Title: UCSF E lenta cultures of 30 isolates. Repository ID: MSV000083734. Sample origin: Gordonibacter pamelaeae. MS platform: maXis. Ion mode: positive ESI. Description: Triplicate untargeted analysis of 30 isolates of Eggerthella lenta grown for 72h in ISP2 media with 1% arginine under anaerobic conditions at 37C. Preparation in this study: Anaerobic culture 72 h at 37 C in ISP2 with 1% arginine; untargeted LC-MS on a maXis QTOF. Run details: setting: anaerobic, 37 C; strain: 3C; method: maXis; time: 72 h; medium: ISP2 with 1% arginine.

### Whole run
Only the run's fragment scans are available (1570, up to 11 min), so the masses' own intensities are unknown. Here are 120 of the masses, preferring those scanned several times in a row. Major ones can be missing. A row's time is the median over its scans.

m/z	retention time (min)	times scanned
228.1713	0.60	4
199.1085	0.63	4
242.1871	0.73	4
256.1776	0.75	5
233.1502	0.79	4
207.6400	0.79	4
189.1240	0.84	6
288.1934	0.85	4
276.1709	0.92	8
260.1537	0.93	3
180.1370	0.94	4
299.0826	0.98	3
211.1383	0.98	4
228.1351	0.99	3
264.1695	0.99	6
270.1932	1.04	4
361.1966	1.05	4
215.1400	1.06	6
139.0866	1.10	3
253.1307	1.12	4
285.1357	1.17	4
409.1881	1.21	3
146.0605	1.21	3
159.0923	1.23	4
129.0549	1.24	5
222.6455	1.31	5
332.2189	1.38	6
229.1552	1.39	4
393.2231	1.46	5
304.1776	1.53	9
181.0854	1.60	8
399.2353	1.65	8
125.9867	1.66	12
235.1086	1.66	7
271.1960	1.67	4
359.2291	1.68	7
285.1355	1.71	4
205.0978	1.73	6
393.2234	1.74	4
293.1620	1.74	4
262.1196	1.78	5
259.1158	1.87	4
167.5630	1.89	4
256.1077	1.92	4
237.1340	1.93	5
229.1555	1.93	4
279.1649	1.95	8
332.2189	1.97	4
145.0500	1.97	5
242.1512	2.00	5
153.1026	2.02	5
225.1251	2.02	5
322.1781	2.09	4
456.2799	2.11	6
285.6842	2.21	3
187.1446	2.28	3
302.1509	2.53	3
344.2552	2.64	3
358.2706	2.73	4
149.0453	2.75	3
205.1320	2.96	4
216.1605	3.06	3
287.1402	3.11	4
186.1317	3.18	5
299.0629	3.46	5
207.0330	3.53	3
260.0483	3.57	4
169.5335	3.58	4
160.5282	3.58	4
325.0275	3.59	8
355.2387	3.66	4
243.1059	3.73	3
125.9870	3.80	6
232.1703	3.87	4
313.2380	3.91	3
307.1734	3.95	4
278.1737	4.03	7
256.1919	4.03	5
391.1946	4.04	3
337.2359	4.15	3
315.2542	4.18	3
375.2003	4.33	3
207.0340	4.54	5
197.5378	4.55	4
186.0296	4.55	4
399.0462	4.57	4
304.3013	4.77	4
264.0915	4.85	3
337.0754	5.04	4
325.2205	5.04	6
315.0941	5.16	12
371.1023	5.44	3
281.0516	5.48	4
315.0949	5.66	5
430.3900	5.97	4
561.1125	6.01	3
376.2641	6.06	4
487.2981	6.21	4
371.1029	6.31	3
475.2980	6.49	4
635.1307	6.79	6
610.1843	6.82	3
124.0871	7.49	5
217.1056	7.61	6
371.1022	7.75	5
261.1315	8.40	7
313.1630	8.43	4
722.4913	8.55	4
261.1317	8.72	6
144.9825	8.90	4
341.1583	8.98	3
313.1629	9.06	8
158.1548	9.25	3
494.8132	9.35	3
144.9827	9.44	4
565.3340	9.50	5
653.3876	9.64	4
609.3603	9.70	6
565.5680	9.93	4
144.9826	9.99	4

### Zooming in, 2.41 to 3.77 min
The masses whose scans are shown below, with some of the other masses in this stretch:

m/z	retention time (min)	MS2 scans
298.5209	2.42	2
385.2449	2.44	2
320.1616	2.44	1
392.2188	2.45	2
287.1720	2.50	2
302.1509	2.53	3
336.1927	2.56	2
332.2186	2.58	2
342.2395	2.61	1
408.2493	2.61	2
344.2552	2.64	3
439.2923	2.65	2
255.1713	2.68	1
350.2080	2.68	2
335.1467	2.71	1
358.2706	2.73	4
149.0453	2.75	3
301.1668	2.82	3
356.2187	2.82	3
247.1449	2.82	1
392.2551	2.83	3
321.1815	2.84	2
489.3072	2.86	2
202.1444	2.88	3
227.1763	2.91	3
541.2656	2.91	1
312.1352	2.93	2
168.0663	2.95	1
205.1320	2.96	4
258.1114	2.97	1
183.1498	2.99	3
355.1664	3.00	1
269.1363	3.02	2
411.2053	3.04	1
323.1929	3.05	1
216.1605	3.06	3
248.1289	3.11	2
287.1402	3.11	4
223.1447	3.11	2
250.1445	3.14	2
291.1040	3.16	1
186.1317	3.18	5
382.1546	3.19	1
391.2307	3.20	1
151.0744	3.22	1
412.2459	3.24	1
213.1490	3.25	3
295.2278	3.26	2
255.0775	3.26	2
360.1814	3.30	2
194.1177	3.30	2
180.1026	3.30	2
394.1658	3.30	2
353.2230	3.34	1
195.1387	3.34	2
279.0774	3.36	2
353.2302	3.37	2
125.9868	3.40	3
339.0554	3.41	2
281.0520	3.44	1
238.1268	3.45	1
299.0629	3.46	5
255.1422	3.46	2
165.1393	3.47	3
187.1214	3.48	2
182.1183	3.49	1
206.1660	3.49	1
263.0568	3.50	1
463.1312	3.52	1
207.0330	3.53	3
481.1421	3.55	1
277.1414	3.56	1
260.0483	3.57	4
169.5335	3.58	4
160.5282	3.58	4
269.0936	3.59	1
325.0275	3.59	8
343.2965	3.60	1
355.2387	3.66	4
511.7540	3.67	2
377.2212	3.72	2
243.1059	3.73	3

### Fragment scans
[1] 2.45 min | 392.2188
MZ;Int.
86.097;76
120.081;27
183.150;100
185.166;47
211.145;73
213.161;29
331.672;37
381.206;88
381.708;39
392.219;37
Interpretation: Likely formula C20H29N3O5 ([M+H]+, ion C20H30N3O5+). Estimated probability 0.98.
Ranked candidates for C20H29N3O5 [M+H]+:
- Pro-Ile-Tyr, CCC(C)C(NC(=O)C1CCCN1)C(=O)NC(Cc1ccc(O)cc1)C(=O)O (7%)
- Pro-Leu-Tyr, CC(C)CC(NC(=O)C1CCCN1)C(=O)NC(Cc1ccc(O)cc1)C(=O)O (7%)
- not listed (86%)
Peaks:
- 392.219 = precursor
- 213.161 = C11H21N2O2+
- 211.145 = C11H19N2O2+
- 185.166 = C10H21N2O+
- 183.150 = C10H19N2O+
- 120.081 = C8H10N+
- 86.097 = C5H12N+

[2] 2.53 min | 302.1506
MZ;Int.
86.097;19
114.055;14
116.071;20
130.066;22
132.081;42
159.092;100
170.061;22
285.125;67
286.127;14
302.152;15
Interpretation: Level 3: C16H19N3O3 | [M+H]+ | trp-pro or isomer | NC(Cc1c[nH]c2ccccc12)C(=O)N1CCCC1C(=O)O.
Peaks:
- 302.152 = precursor
- 285.125 = C16H17N2O3+ (NH3 lost)
- 170.061 = C11H8NO+
- 159.092 = C10H11N2+
- 132.081 = C9H10N+

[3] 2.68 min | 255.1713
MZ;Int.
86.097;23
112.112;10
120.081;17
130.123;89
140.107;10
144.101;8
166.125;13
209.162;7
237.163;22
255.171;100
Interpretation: Likely formula C13H22N2O3 ([M+H]+, ion C13H23N2O3+). Estimated probability 0.81.
Peaks:
- 255.171 = precursor
- 144.101 = C7H14NO2+
- 140.107 = C8H14NO+
- 130.123 = C7H16NO+
- 120.081 = C8H10N+
- 112.112 = C7H14N+
- 86.097 = C5H12N+

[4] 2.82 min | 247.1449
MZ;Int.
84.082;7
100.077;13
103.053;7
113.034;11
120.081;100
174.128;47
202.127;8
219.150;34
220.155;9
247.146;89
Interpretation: Ion formula C14H19N2O2+; adduct and structure open. Estimated probability 0.98. Class: Carboxylic acids and derivatives.
Peaks:
- 247.146 = precursor
- 219.150 = C13H19N2O+ (CO lost)
- 174.128 = C12H16N+ (C2H3NO2 lost)
- 120.081 = C8H10N+
- 113.034 = C4H5N2O2+
- 103.053 = C8H7+
- 84.082 = C5H10N+

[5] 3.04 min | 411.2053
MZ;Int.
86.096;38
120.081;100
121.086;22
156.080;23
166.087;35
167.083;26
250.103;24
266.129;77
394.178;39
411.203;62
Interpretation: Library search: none. Formula candidates: C22H27N4O4+ 0.28; C19H31N4O4S+ 0.10. Mass differences fit NH3 to 394.178. Low-mass fragments fit 166.087 C9H12NO2+, 156.080 C11H10N+, 120.081 C8H10N+, 86.096 C5H12N+. Often a marker: 120.081 (phenylalanine immonium), 86.096 (leucine or isoleucine immonium); isomers are possible.

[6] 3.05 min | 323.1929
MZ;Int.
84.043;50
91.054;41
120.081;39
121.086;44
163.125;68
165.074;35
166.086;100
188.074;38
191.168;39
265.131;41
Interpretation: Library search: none. Formula: undetermined. Low-mass fragments fit 121.086 C5H13O3+, 120.081 C8H10N+, 91.054 C7H7+. Often a marker: 120.081 (phenylalanine immonium), 91.054 (benzyl or tropylium); isomers are possible.

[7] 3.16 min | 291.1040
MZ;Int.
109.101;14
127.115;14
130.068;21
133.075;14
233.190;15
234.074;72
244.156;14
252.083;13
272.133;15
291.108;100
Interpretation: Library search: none. Formula: undetermined. Low-mass fragments fit 109.101 C8H13+.

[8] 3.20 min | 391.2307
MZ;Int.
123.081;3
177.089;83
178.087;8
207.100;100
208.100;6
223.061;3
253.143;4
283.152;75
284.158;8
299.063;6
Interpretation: [M+H]+, C15H30N6O6, COCN(COC)c1nc(N(COC)COC)nc(N(COC)COC)n1, Hexa(methoxymethyl)melamine [level 2].
Peaks:
- 283.152 = C13H21N3O4+•
- 207.100 = C8H11N6O+
- 178.087 = C10H12NO2+
- 177.089 = C7H9N6+

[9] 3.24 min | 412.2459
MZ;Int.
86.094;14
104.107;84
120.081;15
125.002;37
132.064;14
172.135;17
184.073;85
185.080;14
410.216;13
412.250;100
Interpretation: Level 3: LPC 10:0 | C18H38NO7P | [M+H]+. Branching and the place of the chain on the backbone are not determined.
Peaks:
- 412.250 = precursor
- 185.080 = C9H13O4+
- 184.073 = C5H15NO4P+
- 120.081 = C8H10N+
- 104.107 = C5H14NO+

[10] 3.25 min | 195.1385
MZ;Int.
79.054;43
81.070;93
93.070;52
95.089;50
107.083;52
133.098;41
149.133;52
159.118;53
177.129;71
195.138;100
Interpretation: Ion formula C12H19O2+; adduct and structure open.

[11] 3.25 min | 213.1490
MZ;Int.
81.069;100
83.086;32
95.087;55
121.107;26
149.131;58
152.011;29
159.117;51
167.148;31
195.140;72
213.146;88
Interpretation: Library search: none. Formula: undetermined. Mass differences fit 3 H2O to 159.117. Low-mass fragments fit 159.117 C12H15+, 83.086 C6H11+, 81.069 C6H9+.

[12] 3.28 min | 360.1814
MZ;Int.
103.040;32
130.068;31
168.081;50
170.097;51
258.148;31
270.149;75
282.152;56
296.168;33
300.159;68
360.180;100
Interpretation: Likely formula C20H25NO5 ([M+H]+, ion C20H26NO5+). Estimated probability 0.84.
Peaks:
- 360.180 = precursor
- 300.159 = C18H22NO3+ (C2H4O2 lost)
- 270.149 = C17H20NO2+ (C3H6O3 lost)
- 258.148 = C16H20NO2+
- 170.097 = C12H12N+
- 168.081 = C12H10N+

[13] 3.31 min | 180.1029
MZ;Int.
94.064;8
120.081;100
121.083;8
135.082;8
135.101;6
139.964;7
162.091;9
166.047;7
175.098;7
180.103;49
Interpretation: Likely formula C10H13NO2 ([M+H]+, ion C10H14NO2+). Estimated probability 0.95.
Peaks:
- 180.103 = precursor
- 162.091 = C10H12NO+ (H2O lost)
- 120.081 = C8H10N+ (C2H4O2 lost)
- 94.064 = C6H8N+ (C4H6O2 lost)

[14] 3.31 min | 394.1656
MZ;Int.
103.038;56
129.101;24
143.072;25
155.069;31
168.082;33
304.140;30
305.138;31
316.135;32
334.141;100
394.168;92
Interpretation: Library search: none. Formula: undetermined. Low-mass fragments fit 103.038 C4H7O3+.

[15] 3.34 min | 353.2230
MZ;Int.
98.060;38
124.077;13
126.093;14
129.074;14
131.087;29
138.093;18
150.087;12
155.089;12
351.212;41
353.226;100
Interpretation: Tentative composition C22H29N2O2+.

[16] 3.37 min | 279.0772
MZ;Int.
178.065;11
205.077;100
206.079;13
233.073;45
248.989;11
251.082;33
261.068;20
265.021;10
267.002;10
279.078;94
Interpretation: Likely formula C16H10N2O3 ([M+H]+, ion C16H11N2O3+). Estimated probability 0.87.
Peaks:
- 279.078 = precursor
- 261.068 = C16H9N2O2+ (H2O lost)
- 251.082 = C15H11N2O2+ (CO lost)
- 205.077 = C14H9N2+ (C2H2O3 lost)
- 178.065 = C13H8N+

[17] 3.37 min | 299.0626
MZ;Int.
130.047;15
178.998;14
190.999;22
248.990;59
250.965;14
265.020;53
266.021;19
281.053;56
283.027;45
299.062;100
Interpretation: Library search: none. Formula: undetermined.

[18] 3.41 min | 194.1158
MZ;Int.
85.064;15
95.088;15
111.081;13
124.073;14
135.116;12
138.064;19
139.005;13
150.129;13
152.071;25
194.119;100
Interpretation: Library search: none. Formula: undetermined.

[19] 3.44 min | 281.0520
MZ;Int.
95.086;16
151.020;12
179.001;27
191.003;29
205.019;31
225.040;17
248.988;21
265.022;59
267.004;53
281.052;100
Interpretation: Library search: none. Formula: undetermined.

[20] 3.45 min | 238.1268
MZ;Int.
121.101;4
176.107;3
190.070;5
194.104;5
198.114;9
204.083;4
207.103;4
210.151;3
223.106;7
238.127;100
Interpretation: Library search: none. Formula: undetermined.

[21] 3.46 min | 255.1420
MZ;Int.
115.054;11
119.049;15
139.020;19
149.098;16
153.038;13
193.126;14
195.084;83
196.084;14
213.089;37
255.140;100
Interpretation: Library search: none. Formula: undetermined.

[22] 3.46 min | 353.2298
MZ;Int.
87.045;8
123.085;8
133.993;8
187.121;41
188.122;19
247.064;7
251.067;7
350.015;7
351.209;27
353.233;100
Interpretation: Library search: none. Formula: undetermined. Low-mass fragments fit 87.045 C4H7O2+.

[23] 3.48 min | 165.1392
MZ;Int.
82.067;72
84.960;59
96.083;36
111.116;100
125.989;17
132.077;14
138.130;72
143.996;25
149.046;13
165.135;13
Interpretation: Likely formula C10H16N2 ([M+H]+, ion C10H17N2+). Much of the strong signal is not assigned to this ion.

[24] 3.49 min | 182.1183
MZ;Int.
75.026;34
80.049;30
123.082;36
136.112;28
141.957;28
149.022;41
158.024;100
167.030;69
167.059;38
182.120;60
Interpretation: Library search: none. Formula: undetermined. Mass differences fit CH2O2 to 136.112. Low-mass fragments fit 136.112 C9H14N+, 123.082 C8H11O+, 80.049 C5H6N+.

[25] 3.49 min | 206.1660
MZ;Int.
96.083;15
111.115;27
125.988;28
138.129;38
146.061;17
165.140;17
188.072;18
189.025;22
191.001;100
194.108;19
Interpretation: Tentative composition C12H20N3+. Another ion of the same compound would help confirm this. Much of the strong signal is not assigned to this ion.

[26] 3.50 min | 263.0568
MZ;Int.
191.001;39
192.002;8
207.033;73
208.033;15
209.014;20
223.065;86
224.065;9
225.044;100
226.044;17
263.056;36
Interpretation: Likely siloxane background ion. Estimated probability 0.95.

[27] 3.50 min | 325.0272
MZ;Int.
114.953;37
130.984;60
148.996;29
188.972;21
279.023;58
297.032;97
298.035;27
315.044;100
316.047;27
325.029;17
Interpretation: Probably not a sample metabolite as such: calcium adduct ion, CaC9H17O8S+. Estimated probability 0.61.

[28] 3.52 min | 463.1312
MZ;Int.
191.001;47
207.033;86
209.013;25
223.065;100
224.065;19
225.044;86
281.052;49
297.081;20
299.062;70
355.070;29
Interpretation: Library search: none. Formula: undetermined.

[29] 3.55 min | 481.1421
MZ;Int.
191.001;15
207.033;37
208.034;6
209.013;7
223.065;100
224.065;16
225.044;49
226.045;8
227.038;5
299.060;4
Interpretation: Likely siloxane background ion. Estimated probability 0.95.

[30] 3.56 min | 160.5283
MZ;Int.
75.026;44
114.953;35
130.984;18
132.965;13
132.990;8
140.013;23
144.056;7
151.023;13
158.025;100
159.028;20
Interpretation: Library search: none. Formula: undetermined.

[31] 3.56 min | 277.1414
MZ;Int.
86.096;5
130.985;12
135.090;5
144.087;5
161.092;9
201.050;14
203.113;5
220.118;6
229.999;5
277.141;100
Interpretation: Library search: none. Formula: undetermined. Low-mass fragments fit 161.092 C6H13N2O3+, 86.096 C5H12N+. Often a marker: 86.096 (leucine or isoleucine immonium); isomers are possible.

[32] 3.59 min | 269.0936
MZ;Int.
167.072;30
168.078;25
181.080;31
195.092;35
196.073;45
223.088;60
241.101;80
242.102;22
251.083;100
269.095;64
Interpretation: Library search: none. Formula: undetermined. Mass differences fit H2O to 251.083, CH2O2 to 223.088, C2H2O3 to 195.092. Low-mass fragments fit 167.072 C9H11O3+.

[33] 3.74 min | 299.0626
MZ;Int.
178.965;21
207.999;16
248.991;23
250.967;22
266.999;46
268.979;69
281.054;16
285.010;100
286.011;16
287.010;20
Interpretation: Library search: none. Formula: undetermined. Mass differences fit C3H9NO2 to 207.999.

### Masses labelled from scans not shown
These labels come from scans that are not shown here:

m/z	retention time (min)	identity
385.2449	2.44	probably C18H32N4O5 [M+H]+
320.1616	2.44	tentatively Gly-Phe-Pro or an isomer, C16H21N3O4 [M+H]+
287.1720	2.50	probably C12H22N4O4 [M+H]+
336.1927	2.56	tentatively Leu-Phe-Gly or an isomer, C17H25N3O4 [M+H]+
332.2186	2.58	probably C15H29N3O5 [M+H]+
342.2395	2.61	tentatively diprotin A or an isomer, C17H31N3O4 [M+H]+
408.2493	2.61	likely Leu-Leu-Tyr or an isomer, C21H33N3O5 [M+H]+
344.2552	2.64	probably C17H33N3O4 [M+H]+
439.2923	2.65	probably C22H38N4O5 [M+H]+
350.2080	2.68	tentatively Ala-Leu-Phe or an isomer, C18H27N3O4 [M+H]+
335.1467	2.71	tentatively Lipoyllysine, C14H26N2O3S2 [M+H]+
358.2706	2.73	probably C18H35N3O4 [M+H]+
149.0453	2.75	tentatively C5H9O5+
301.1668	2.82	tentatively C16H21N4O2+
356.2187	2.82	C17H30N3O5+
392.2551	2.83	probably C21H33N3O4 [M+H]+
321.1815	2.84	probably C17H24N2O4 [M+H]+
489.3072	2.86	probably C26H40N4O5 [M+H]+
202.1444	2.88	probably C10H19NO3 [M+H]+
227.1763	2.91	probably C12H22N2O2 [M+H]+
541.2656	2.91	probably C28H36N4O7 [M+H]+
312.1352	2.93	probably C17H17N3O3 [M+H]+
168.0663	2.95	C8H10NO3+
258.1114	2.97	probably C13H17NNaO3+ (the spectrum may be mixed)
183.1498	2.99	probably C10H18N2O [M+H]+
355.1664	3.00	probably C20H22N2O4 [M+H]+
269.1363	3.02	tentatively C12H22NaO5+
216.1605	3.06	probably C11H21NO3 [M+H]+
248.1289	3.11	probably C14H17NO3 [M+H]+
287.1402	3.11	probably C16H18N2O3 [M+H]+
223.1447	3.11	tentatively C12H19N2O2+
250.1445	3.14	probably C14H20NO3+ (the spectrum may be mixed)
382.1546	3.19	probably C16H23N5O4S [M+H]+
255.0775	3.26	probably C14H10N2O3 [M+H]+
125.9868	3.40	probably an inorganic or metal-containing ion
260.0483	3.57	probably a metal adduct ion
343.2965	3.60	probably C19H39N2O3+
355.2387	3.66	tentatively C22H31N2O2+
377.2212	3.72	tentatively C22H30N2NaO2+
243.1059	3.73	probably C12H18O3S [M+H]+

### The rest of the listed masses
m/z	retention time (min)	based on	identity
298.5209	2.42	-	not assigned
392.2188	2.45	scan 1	probably C20H29N3O5 [M+H]+
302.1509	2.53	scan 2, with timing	tentatively trp-pro or an isomer, C16H19N3O3 [M+H]+, though it may just be [M+H-H2O]+ of the molecule that gives 320.1616 (tentatively Gly-Phe-Pro or an isomer)
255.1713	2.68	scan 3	probably C13H22N2O3 [M+H]+
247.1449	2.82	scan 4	C14H19N2O2+
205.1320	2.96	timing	probably [M+Na]+ of the molecule that gives 183.1498 (C10H18N2O)
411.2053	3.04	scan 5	not assigned
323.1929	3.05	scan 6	not assigned
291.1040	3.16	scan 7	not assigned
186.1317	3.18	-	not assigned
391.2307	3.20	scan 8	putatively Hexa(methoxymethyl)melamine, C15H30N6O6 [M+H]+, usually a lab contaminant
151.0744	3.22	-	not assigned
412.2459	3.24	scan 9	LPC 10:0, C18H38NO7P [M+H]+
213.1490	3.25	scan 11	not assigned
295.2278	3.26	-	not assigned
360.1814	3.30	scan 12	probably C20H25NO5 [M+H]+
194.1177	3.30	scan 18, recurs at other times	not assigned (perhaps background, or a peak's tail)
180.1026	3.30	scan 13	probably C10H13NO2 [M+H]+
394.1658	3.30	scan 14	not assigned
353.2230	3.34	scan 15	tentatively C22H29N2O2+
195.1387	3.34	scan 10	probably C12H19O2+
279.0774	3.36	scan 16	probably C16H10N2O3 [M+H]+
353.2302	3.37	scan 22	not assigned
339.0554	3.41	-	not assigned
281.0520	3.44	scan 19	not assigned
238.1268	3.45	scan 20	not assigned
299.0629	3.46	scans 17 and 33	not assigned
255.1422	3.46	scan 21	not assigned
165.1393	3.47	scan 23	probably C10H16N2 [M+H]+ (the spectrum may be mixed)
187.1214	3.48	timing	probably [M+Na]+ of the molecule that gives 165.1393 (C10H16N2)
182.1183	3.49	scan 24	not assigned
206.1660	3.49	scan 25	tentatively C12H20N3+ (the spectrum may be mixed)
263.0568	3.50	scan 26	probably a siloxane background ion
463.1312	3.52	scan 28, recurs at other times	not assigned (perhaps background, or a peak's tail)
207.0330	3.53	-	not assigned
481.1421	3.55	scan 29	probably a siloxane background ion
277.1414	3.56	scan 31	not assigned
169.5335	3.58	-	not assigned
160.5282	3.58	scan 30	not assigned
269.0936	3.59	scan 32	not assigned
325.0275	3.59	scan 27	probably a calcium adduct ion
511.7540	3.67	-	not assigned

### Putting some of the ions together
- At 2.99 min, 2 masses probably come from one molecule, C10H18N2O: 183.1498 [M+H]+ and 205.1320 [M+Na]+.
- At 3.47 min, 2 masses probably come from one molecule, C10H16N2: 165.1393 [M+H]+ and 187.1214 [M+Na]+.